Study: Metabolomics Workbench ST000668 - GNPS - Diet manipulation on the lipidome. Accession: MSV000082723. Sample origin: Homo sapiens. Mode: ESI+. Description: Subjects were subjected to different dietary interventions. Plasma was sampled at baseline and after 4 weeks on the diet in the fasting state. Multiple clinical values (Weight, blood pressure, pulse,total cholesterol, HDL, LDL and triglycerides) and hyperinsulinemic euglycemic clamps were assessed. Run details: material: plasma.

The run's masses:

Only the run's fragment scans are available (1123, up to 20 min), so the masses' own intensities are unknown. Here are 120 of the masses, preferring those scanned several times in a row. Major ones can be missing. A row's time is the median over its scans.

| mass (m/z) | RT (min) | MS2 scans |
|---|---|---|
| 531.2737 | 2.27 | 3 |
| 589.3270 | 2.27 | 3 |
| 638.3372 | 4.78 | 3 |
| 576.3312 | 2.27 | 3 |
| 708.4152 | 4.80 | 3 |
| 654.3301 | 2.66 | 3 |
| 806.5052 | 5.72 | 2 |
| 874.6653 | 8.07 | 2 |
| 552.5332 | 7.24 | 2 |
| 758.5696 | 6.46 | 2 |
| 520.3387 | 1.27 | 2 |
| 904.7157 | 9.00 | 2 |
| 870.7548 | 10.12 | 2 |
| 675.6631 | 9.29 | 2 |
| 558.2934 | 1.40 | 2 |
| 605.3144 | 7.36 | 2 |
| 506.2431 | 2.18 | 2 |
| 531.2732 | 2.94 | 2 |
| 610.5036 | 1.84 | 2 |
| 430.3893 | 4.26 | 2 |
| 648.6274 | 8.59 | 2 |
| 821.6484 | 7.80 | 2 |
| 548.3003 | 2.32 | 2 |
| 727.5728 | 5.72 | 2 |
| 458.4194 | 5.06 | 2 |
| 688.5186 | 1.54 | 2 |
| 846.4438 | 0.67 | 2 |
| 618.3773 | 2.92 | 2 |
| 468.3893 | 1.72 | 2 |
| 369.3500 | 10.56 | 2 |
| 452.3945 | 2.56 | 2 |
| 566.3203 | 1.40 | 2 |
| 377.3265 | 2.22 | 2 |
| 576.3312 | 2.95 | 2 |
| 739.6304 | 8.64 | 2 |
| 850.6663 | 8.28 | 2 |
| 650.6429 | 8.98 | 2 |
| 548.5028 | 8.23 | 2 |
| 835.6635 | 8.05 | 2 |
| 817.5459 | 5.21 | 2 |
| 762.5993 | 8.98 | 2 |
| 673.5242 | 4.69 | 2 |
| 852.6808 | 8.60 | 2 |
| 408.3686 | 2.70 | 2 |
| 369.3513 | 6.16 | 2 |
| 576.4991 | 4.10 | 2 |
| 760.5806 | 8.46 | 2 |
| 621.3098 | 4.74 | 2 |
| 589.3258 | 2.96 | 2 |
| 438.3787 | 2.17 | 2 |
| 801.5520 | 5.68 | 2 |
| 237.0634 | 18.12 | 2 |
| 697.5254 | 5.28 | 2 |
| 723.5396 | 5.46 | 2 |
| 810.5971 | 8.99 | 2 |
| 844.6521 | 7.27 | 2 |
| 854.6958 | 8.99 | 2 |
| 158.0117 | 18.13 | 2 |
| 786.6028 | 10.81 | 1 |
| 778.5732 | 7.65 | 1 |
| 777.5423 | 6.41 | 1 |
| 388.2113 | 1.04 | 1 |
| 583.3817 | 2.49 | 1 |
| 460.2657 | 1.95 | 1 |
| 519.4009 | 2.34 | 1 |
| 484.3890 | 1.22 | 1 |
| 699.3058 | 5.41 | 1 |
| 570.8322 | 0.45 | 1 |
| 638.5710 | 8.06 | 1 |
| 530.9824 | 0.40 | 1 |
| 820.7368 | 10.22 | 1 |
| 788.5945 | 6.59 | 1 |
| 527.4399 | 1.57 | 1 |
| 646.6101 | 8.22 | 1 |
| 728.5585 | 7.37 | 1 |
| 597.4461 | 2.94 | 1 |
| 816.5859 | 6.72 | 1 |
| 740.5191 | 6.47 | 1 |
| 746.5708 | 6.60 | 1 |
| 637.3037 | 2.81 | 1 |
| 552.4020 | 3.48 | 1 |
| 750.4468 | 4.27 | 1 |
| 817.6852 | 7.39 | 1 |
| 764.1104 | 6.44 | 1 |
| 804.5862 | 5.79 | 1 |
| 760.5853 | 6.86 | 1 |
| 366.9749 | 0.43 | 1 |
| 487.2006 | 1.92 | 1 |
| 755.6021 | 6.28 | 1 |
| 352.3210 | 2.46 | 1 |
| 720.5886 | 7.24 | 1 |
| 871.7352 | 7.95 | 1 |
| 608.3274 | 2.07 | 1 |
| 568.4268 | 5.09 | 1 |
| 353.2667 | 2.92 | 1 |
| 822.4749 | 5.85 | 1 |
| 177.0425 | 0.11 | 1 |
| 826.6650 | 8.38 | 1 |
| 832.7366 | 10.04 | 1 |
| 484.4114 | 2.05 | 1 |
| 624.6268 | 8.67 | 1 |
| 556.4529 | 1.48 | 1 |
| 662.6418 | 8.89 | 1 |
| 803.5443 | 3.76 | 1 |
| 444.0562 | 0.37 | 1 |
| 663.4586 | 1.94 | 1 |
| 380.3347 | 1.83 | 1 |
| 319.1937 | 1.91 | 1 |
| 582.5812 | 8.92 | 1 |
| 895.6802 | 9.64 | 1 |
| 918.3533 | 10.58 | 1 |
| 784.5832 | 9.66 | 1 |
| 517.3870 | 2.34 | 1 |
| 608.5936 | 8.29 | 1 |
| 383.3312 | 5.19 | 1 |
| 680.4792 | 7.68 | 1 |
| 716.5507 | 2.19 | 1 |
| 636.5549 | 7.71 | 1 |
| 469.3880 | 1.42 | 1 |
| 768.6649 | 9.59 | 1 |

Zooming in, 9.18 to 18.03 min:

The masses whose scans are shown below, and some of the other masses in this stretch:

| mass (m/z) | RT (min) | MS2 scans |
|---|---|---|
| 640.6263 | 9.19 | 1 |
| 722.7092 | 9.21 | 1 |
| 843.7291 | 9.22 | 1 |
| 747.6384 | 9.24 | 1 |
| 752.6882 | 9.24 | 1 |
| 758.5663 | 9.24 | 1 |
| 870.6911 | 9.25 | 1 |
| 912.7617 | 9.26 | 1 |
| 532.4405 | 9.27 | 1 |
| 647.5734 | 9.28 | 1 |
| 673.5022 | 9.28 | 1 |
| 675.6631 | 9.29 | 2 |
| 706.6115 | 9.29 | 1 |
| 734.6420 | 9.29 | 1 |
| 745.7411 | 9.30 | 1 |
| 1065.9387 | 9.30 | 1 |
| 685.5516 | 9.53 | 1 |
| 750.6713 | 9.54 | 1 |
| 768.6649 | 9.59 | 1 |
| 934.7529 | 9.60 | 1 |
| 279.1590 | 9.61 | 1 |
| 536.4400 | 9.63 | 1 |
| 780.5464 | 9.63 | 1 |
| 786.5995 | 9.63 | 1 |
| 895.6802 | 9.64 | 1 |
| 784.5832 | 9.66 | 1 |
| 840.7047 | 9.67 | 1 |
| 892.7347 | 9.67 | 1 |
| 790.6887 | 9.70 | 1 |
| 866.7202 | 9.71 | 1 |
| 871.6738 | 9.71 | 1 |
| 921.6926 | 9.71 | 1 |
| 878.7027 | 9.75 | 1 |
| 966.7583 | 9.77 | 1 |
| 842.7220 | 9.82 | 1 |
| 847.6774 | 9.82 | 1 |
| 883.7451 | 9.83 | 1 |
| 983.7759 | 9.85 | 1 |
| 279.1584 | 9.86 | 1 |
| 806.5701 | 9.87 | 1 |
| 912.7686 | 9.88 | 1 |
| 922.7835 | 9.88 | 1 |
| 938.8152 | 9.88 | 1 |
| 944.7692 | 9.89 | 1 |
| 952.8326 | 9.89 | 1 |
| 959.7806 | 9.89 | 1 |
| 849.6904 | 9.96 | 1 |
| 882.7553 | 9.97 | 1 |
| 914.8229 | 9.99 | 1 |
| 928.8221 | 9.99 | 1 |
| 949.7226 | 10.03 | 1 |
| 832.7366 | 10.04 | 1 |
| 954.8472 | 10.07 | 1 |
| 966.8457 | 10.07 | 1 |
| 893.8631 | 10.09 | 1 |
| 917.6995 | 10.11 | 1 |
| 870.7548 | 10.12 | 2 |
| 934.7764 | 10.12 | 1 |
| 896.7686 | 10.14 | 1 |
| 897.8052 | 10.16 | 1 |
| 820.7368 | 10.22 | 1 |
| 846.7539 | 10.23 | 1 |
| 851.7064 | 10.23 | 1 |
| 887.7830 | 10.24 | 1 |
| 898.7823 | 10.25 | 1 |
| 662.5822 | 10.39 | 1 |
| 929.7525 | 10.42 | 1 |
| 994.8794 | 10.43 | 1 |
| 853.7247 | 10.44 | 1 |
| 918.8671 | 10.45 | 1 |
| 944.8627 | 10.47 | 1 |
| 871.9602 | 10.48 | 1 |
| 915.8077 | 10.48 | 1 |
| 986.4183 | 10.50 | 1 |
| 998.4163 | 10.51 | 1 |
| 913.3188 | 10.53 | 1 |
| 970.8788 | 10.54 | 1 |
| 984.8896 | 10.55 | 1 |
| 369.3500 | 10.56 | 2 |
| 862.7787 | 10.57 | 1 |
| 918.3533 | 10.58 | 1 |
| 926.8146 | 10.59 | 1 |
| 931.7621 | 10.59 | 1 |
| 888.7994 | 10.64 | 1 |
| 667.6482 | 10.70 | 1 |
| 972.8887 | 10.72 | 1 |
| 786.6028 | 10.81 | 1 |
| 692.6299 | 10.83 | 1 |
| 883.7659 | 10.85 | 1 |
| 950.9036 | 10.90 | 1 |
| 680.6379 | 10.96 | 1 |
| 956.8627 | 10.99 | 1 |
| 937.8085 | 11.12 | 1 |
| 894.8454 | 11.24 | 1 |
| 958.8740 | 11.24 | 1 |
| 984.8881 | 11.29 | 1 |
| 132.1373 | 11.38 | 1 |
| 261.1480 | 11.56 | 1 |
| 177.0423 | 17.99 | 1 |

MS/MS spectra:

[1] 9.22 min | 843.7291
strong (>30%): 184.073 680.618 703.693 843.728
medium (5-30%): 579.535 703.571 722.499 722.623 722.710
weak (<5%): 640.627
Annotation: Fragments are those of a sphingomyelin. Mass fits SM 44:1;O2, C49H99N2O6P, as [M+H]+.
Peak formulas, by exact mass:
184.073 C5H15NO4P+
703.571 C39H80N2O6P+ (loss of C10H20)
843.728 precursor

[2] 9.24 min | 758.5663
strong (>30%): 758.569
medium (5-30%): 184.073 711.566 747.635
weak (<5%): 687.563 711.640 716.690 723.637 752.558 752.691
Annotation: PC 34:2, C42H80NO8P, [M+H]+; phosphatidylcholine by its class-specific fragments.
Peak formulas, by exact mass:
184.073 C5H15NO4P+
758.569 precursor

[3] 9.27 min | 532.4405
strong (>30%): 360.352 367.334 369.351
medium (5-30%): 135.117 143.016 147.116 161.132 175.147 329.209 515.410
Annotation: Low-mass fragments fit 135.117 C10H15+. Formula: undetermined. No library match.

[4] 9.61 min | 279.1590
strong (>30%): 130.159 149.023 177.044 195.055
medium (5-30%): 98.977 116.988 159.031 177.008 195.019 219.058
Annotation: Ion formula probably C16H23O4+. Some main peaks are unassigned, so the spectrum may be mixed.

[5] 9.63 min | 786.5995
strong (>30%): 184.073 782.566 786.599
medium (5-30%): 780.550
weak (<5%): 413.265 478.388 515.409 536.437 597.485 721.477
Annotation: Lipid: PC 36:2 (C44H84NO8P, [M+H]+).
Peak formulas, by exact mass:
184.073 C5H15NO4P+
413.265 C19H42O7P+
478.388 C29H52NO4+
597.485 C32H70O7P+ (loss of C12H15NO)
786.599 precursor

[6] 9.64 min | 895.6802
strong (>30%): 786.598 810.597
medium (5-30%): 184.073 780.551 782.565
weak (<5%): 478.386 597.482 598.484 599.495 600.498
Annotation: Ion formula probably C57H92NaO6+. Another ion of the same compound would help confirm this.

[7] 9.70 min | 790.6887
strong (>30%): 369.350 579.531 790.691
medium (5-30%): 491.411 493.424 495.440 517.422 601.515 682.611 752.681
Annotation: Composition C49H92NO6+; not identified further. Likely class: Glycerolipids.
Peak formulas, by exact mass:
369.350 C27H45+
491.411 C31H55O4+
493.424 C31H57O4+
495.440 C31H59O4+
517.422 C33H57O4+
579.531 C37H71O4+
601.515 C39H69O4+ (loss of C10H23NO2)
752.681 C46H90NO6+ (loss of C3H2)
790.691 precursor

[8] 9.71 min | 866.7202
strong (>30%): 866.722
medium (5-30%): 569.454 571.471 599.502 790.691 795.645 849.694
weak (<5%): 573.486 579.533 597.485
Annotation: Composition C55H96NO6+; not identified further.
Peak formulas, by exact mass:
569.454 C37H61O4+
571.471 C37H63O4+
573.486 C37H65O4+
579.533 C37H71O4+
597.485 C39H65O4+
599.502 C39H67O4+
790.691 C49H92NO6+ (loss of C6H4)
795.645 C51H87O6+ (loss of C4H9N)
849.694 C55H93O6+ (loss of NH3)
866.722 precursor

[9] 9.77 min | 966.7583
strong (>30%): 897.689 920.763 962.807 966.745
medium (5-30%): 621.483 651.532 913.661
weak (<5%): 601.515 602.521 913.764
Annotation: Ion formula probably C63H100NO6+. This scan alone may not settle the call.

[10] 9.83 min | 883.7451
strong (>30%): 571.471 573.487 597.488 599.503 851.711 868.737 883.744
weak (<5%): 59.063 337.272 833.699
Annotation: Ion formula probably C55H99N2O6+. Another ion of the same compound would help confirm this.

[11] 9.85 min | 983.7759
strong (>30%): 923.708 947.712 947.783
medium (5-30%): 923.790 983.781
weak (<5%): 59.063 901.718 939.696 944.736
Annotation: Ion formula probably C63H103N2O6+. Another ion of the same compound would help confirm this.

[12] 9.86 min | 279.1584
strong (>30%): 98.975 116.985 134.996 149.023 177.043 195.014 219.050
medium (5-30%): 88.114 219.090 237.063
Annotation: C16H23O4+; most likely C16H22O4 as [M+H]+. No structure assigned. Some main peaks are unassigned, so the spectrum may be mixed.

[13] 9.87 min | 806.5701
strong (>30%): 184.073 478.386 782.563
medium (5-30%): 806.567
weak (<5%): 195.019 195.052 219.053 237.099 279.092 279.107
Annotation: Composition C46H81NO8P+; not identified further.

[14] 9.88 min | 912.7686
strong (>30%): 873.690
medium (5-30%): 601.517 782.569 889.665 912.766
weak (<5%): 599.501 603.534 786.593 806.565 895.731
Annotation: Ion formula probably C57H102NO7+. Some main peaks are unassigned, so the spectrum may be mixed.

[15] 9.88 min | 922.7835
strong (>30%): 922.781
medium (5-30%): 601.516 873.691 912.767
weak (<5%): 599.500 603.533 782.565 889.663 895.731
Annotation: Ion formula probably C59H104NO6+.

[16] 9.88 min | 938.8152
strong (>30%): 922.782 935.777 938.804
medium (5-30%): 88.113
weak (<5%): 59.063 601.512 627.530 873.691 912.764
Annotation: Ion formula probably C60H108NO6+. This scan alone may not settle the call. Some main peaks are unassigned, so the spectrum may be mixed.

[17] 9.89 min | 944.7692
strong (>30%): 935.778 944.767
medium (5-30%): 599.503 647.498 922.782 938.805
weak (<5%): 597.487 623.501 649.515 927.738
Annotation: Composition C61H102NO6+; not identified further. Some main peaks are unassigned, so the spectrum may be mixed.

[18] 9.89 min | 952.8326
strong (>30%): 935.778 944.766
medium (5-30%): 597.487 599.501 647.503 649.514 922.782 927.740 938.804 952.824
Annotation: Composition C61H110NO6+; not identified further. Some main peaks are unassigned, so the spectrum may be mixed.

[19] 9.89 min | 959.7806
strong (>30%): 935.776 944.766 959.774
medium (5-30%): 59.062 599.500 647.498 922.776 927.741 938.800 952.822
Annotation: Ion formula probably C61H103N2O6+. Another ion of the same compound would help confirm this.

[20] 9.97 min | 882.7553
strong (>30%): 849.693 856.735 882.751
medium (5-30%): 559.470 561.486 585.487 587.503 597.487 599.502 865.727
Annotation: Composition C56H100NO6+; not identified further. Likely class: Glycerolipids.
Peak formulas, by exact mass:
559.470 C36H63O4+
561.486 C36H65O4+
585.487 C38H65O4+
587.503 C38H67O4+
597.487 C39H65O4+
599.502 C39H67O4+
856.735 C54H98NO6+ (loss of C2H2)
865.727 C56H97O6+ (loss of NH3)
882.751 precursor

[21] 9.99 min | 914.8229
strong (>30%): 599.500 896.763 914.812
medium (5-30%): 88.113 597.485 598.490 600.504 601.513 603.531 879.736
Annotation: Ion formula probably C58H108NO6+. This scan alone may not settle the call.

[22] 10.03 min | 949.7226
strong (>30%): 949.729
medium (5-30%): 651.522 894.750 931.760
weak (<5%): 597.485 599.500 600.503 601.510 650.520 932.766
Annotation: Ion formula probably C61H98NaO6+.
Peak formulas, by exact mass:
650.520 C41H71NaO4+•
949.729 precursor

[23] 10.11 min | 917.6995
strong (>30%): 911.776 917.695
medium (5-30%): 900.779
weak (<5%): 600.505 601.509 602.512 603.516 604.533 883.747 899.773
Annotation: Composition C57H98KO6+; not identified further. Another ion of the same compound would help confirm this.

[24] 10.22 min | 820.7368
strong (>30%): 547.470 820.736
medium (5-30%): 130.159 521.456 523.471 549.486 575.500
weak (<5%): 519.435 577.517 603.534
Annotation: Composition C51H98NO6+; not identified further.
Peak formulas, by exact mass:
521.456 C33H61O4+
523.471 C33H63O4+
547.470 C35H63O4+
549.486 C35H65O4+
575.500 C37H67O4+
577.517 C37H69O4+
603.534 C39H71O4+
820.736 precursor

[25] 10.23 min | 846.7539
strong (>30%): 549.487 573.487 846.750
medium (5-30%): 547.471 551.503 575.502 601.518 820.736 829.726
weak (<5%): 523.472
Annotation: Composition C53H100NO6+; not identified further.
Peak formulas, by exact mass:
523.472 C33H63O4+
547.471 C35H63O4+
549.487 C35H65O4+
551.503 C35H67O4+
573.487 C37H65O4+
575.502 C37H67O4+
601.518 C39H69O4+
820.736 C51H98NO6+ (loss of C2H2)
829.726 C53H97O6+ (loss of NH3)
846.750 precursor

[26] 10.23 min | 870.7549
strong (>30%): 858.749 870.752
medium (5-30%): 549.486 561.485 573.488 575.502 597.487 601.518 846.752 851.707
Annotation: Ion formula probably C55H100NO6+.
Peak formulas, by exact mass:
549.486 C35H65O4+
561.485 C36H65O4+
573.488 C37H65O4+
575.502 C37H67O4+
597.487 C39H65O4+
601.518 C39H69O4+
870.752 precursor

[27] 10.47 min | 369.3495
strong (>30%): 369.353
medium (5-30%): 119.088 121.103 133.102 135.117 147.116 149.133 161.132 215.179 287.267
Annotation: Composition C27H45+; not identified further. Likely class: Steroids and steroid derivatives.
Peak formulas, by exact mass:
133.102 C10H13+
135.117 C10H15+
147.116 C11H15+
149.133 C11H17+
161.132 C12H17+
215.179 C16H23+ (loss of C11H22)
369.353 precursor

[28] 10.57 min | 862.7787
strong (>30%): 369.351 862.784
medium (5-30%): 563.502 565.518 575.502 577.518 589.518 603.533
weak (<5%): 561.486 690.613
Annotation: Ion formula probably C54H104NO6+.
Peak formulas, by exact mass:
369.351 C27H45+
561.486 C36H65O4+
563.502 C36H67O4+
565.518 C36H69O4+
575.502 C37H67O4+
577.518 C37H69O4+
589.518 C38H69O4+
603.533 C39H71O4+
690.613 C44H82O5+•
862.784 precursor

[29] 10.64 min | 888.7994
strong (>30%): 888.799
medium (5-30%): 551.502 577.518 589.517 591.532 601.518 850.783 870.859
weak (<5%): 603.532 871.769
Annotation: Composition C56H106NO6+; not identified further.
Peak formulas, by exact mass:
551.502 C35H67O4+
577.518 C37H69O4+
589.517 C38H69O4+
591.532 C38H71O4+
601.518 C39H69O4+
603.532 C39H71O4+
850.783 C53H104NO6+ (loss of C3H2)
871.769 C56H103O6+ (loss of NH3)
888.799 precursor

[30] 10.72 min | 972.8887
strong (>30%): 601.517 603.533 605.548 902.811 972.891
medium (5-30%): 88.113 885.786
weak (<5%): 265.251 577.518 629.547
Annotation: Composition C62H118NO6+; not identified further.
Peak formulas, by exact mass:
601.517 C39H69O4+
603.533 C39H71O4+
605.548 C39H73O4+
885.786 C57H105O6+ (loss of C5H13N)
902.811 C57H108NO6+ (loss of C5H10)
972.891 precursor

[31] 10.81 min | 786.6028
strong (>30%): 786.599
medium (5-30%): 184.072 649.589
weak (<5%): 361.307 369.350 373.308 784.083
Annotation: PC 36:2, C44H84NO8P, [M+H]+; phosphatidylcholine by its class-specific fragments.
Peak formulas, by exact mass:
184.072 C5H15NO4P+
369.350 C27H45+
649.589 C38H82O5P+ (loss of C6H3NO3)
786.599 precursor

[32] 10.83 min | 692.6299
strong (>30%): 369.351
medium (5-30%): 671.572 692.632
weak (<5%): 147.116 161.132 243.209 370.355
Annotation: cholesteryl ester; CE 20:3; C47H78O2; [M+NH4]+.
Peak formulas, by exact mass:
369.351 C27H45+
692.632 precursor

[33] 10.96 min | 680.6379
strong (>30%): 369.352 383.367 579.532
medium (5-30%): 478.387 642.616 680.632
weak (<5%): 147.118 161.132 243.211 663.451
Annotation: Likely the lipid CE 19:2 (C46H78O2, [M+NH4]+). This scan alone may not settle the call.
Peak formulas, by exact mass:
369.352 C27H45+
383.367 C28H47+
642.616 C43H80NO2+ (loss of C3H2)
680.632 precursor

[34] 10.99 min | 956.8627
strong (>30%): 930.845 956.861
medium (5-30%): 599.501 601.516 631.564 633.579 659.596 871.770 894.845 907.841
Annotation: Composition C61H114NO6+; not identified further. Likely class: Glycerolipids.
Peak formulas, by exact mass:
599.501 C39H67O4+
601.516 C39H69O4+
631.564 C41H75O4+
633.579 C41H77O4+
659.596 C43H79O4+
871.770 C56H103O6+ (loss of C5H11N)
930.845 C59H112NO6+ (loss of C2H2)
956.861 precursor

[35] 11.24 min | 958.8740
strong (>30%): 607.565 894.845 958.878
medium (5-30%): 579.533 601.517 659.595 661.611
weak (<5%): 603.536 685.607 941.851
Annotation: Composition C61H116NO6+; not identified further.
Peak formulas, by exact mass:
579.533 C37H71O4+
601.517 C39H69O4+
607.565 C39H75O4+
659.595 C43H79O4+
661.611 C43H81O4+
894.845 C56H112NO6+ (loss of C5H4)
941.851 C61H113O6+ (loss of NH3)
958.878 precursor

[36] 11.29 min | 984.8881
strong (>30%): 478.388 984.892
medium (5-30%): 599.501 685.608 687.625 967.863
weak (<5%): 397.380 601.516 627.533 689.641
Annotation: Composition C63H118NO6+; not identified further.
Peak formulas, by exact mass:
397.380 C29H49+
478.388 C29H52NO4+
599.501 C39H67O4+
601.516 C39H69O4+
685.608 C45H81O4+
687.625 C45H83O4+
689.641 C45H85O4+
967.863 C63H115O6+ (loss of NH3)
984.892 precursor

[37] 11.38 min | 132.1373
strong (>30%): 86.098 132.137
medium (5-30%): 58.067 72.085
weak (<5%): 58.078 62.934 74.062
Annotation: Composition C7H18NO+; not identified further.
Peak formulas, by exact mass:
86.098 C5H12N+ (loss of C2H6O)
132.137 precursor

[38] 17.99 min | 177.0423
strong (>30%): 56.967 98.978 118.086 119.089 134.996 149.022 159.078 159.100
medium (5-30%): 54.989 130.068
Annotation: Losses from the precursor: C3H6 to 134.996. Formula: undetermined. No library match.

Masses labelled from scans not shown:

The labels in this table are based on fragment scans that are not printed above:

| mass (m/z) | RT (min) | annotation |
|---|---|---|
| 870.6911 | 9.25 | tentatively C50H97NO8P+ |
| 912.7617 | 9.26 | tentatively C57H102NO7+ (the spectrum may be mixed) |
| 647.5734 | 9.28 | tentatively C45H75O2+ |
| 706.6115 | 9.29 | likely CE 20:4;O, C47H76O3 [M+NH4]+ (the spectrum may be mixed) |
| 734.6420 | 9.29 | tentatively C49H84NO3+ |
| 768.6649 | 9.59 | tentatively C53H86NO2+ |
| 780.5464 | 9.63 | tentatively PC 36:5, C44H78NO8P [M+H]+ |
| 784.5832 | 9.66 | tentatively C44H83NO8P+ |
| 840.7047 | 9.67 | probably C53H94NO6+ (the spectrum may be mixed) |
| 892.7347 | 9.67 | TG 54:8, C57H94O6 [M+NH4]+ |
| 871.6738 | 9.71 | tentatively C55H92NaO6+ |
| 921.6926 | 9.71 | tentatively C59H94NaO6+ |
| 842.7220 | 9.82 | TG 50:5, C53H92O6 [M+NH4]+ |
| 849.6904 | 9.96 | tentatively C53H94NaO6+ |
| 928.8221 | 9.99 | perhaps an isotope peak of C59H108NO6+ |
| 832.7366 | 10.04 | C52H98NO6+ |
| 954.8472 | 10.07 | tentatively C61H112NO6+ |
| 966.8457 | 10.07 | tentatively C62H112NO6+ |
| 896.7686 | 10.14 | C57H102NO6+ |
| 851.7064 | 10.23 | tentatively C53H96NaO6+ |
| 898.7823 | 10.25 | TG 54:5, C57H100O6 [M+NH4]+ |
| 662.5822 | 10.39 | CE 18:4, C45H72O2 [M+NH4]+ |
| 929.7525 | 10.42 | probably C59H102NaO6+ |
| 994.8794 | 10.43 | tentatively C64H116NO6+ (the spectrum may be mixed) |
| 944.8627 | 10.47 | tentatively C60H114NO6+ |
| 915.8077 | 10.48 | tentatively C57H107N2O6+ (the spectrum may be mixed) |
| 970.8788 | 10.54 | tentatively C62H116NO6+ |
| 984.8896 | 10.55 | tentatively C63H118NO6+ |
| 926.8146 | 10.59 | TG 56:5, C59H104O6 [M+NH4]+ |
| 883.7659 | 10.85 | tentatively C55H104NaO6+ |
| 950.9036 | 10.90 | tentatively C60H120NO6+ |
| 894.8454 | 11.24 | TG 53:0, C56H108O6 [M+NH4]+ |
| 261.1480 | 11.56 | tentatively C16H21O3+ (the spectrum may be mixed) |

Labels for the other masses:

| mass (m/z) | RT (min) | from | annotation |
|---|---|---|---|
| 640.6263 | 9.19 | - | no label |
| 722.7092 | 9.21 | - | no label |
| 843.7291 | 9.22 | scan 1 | SM 44:1;O2, C49H99N2O6P [M+H]+ |
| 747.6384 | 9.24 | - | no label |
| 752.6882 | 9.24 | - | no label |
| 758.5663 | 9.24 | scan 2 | PC 34:2, C42H80NO8P [M+H]+ |
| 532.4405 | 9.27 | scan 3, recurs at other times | no label (perhaps background, or a peak's tail) |
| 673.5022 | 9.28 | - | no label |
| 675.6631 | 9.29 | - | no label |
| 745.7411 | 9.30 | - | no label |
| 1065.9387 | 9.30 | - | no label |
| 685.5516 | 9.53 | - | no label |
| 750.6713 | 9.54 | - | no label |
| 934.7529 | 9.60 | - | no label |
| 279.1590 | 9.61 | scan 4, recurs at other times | tentatively C16H23O4+ (the spectrum may be mixed) (perhaps background, or a peak's tail) |
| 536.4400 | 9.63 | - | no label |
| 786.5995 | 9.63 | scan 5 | PC 36:2, C44H84NO8P [M+H]+ |
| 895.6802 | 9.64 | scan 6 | tentatively C57H92NaO6+ |
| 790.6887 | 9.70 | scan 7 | C49H92NO6+ |
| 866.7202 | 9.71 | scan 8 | C55H96NO6+ |
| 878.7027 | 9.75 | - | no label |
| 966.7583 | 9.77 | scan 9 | tentatively C63H100NO6+ |
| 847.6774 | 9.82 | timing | probably [M+Na]+ of the molecule that gives 842.7220 (TG 50:5) |
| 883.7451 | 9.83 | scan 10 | tentatively C55H99N2O6+ |
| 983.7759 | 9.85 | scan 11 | tentatively C63H103N2O6+ |
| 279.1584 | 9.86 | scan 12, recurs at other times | probably C16H22O4 [M+H]+ (the spectrum may be mixed) (perhaps background, or a peak's tail) |
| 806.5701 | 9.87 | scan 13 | probably C46H81NO8P+ |
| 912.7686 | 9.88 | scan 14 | tentatively C57H102NO7+ (the spectrum may be mixed) |
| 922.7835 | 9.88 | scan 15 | tentatively C59H104NO6+ |
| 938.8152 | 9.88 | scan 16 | tentatively C60H108NO6+ (the spectrum may be mixed) |
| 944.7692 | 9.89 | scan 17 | probably C61H102NO6+ (the spectrum may be mixed) |
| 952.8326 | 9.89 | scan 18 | probably C61H110NO6+ (the spectrum may be mixed) |
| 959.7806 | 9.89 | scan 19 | tentatively C61H103N2O6+ |
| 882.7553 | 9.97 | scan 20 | C56H100NO6+ |
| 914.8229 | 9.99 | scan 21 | tentatively C58H108NO6+ |
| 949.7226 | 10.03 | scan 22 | tentatively C61H98NaO6+ |
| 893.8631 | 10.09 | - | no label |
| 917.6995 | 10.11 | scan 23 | probably C57H98KO6+ |
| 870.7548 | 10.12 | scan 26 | tentatively C55H100NO6+ |
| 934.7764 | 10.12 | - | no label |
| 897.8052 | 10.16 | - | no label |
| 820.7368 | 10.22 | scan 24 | C51H98NO6+ |
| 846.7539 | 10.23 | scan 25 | C53H100NO6+ |
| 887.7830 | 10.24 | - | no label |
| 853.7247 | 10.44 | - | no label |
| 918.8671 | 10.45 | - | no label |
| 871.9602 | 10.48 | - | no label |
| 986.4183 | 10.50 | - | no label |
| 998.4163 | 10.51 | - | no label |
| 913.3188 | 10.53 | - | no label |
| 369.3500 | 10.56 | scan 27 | C27H45+ |
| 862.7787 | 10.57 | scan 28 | tentatively C54H104NO6+ |
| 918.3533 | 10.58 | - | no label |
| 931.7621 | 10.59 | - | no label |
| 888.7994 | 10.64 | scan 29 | C56H106NO6+ |
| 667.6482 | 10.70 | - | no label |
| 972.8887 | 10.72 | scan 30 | C62H118NO6+ |
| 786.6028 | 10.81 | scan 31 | PC 36:2, C44H84NO8P [M+H]+ |
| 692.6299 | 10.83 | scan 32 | CE 20:3, C47H78O2 [M+NH4]+ |
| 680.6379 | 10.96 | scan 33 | likely CE 19:2, C46H78O2 [M+NH4]+ |
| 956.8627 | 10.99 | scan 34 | C61H114NO6+ |
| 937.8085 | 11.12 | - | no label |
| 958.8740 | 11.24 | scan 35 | C61H116NO6+ |
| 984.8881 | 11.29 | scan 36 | C63H118NO6+ |
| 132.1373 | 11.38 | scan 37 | C7H18NO+ |
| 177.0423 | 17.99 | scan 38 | no label |

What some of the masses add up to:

- At 9.82 min, 2 masses probably come from one molecule, TG 50:5 (C53H92O6): 842.7220 [M+NH4]+ and 847.6774 [M+Na]+.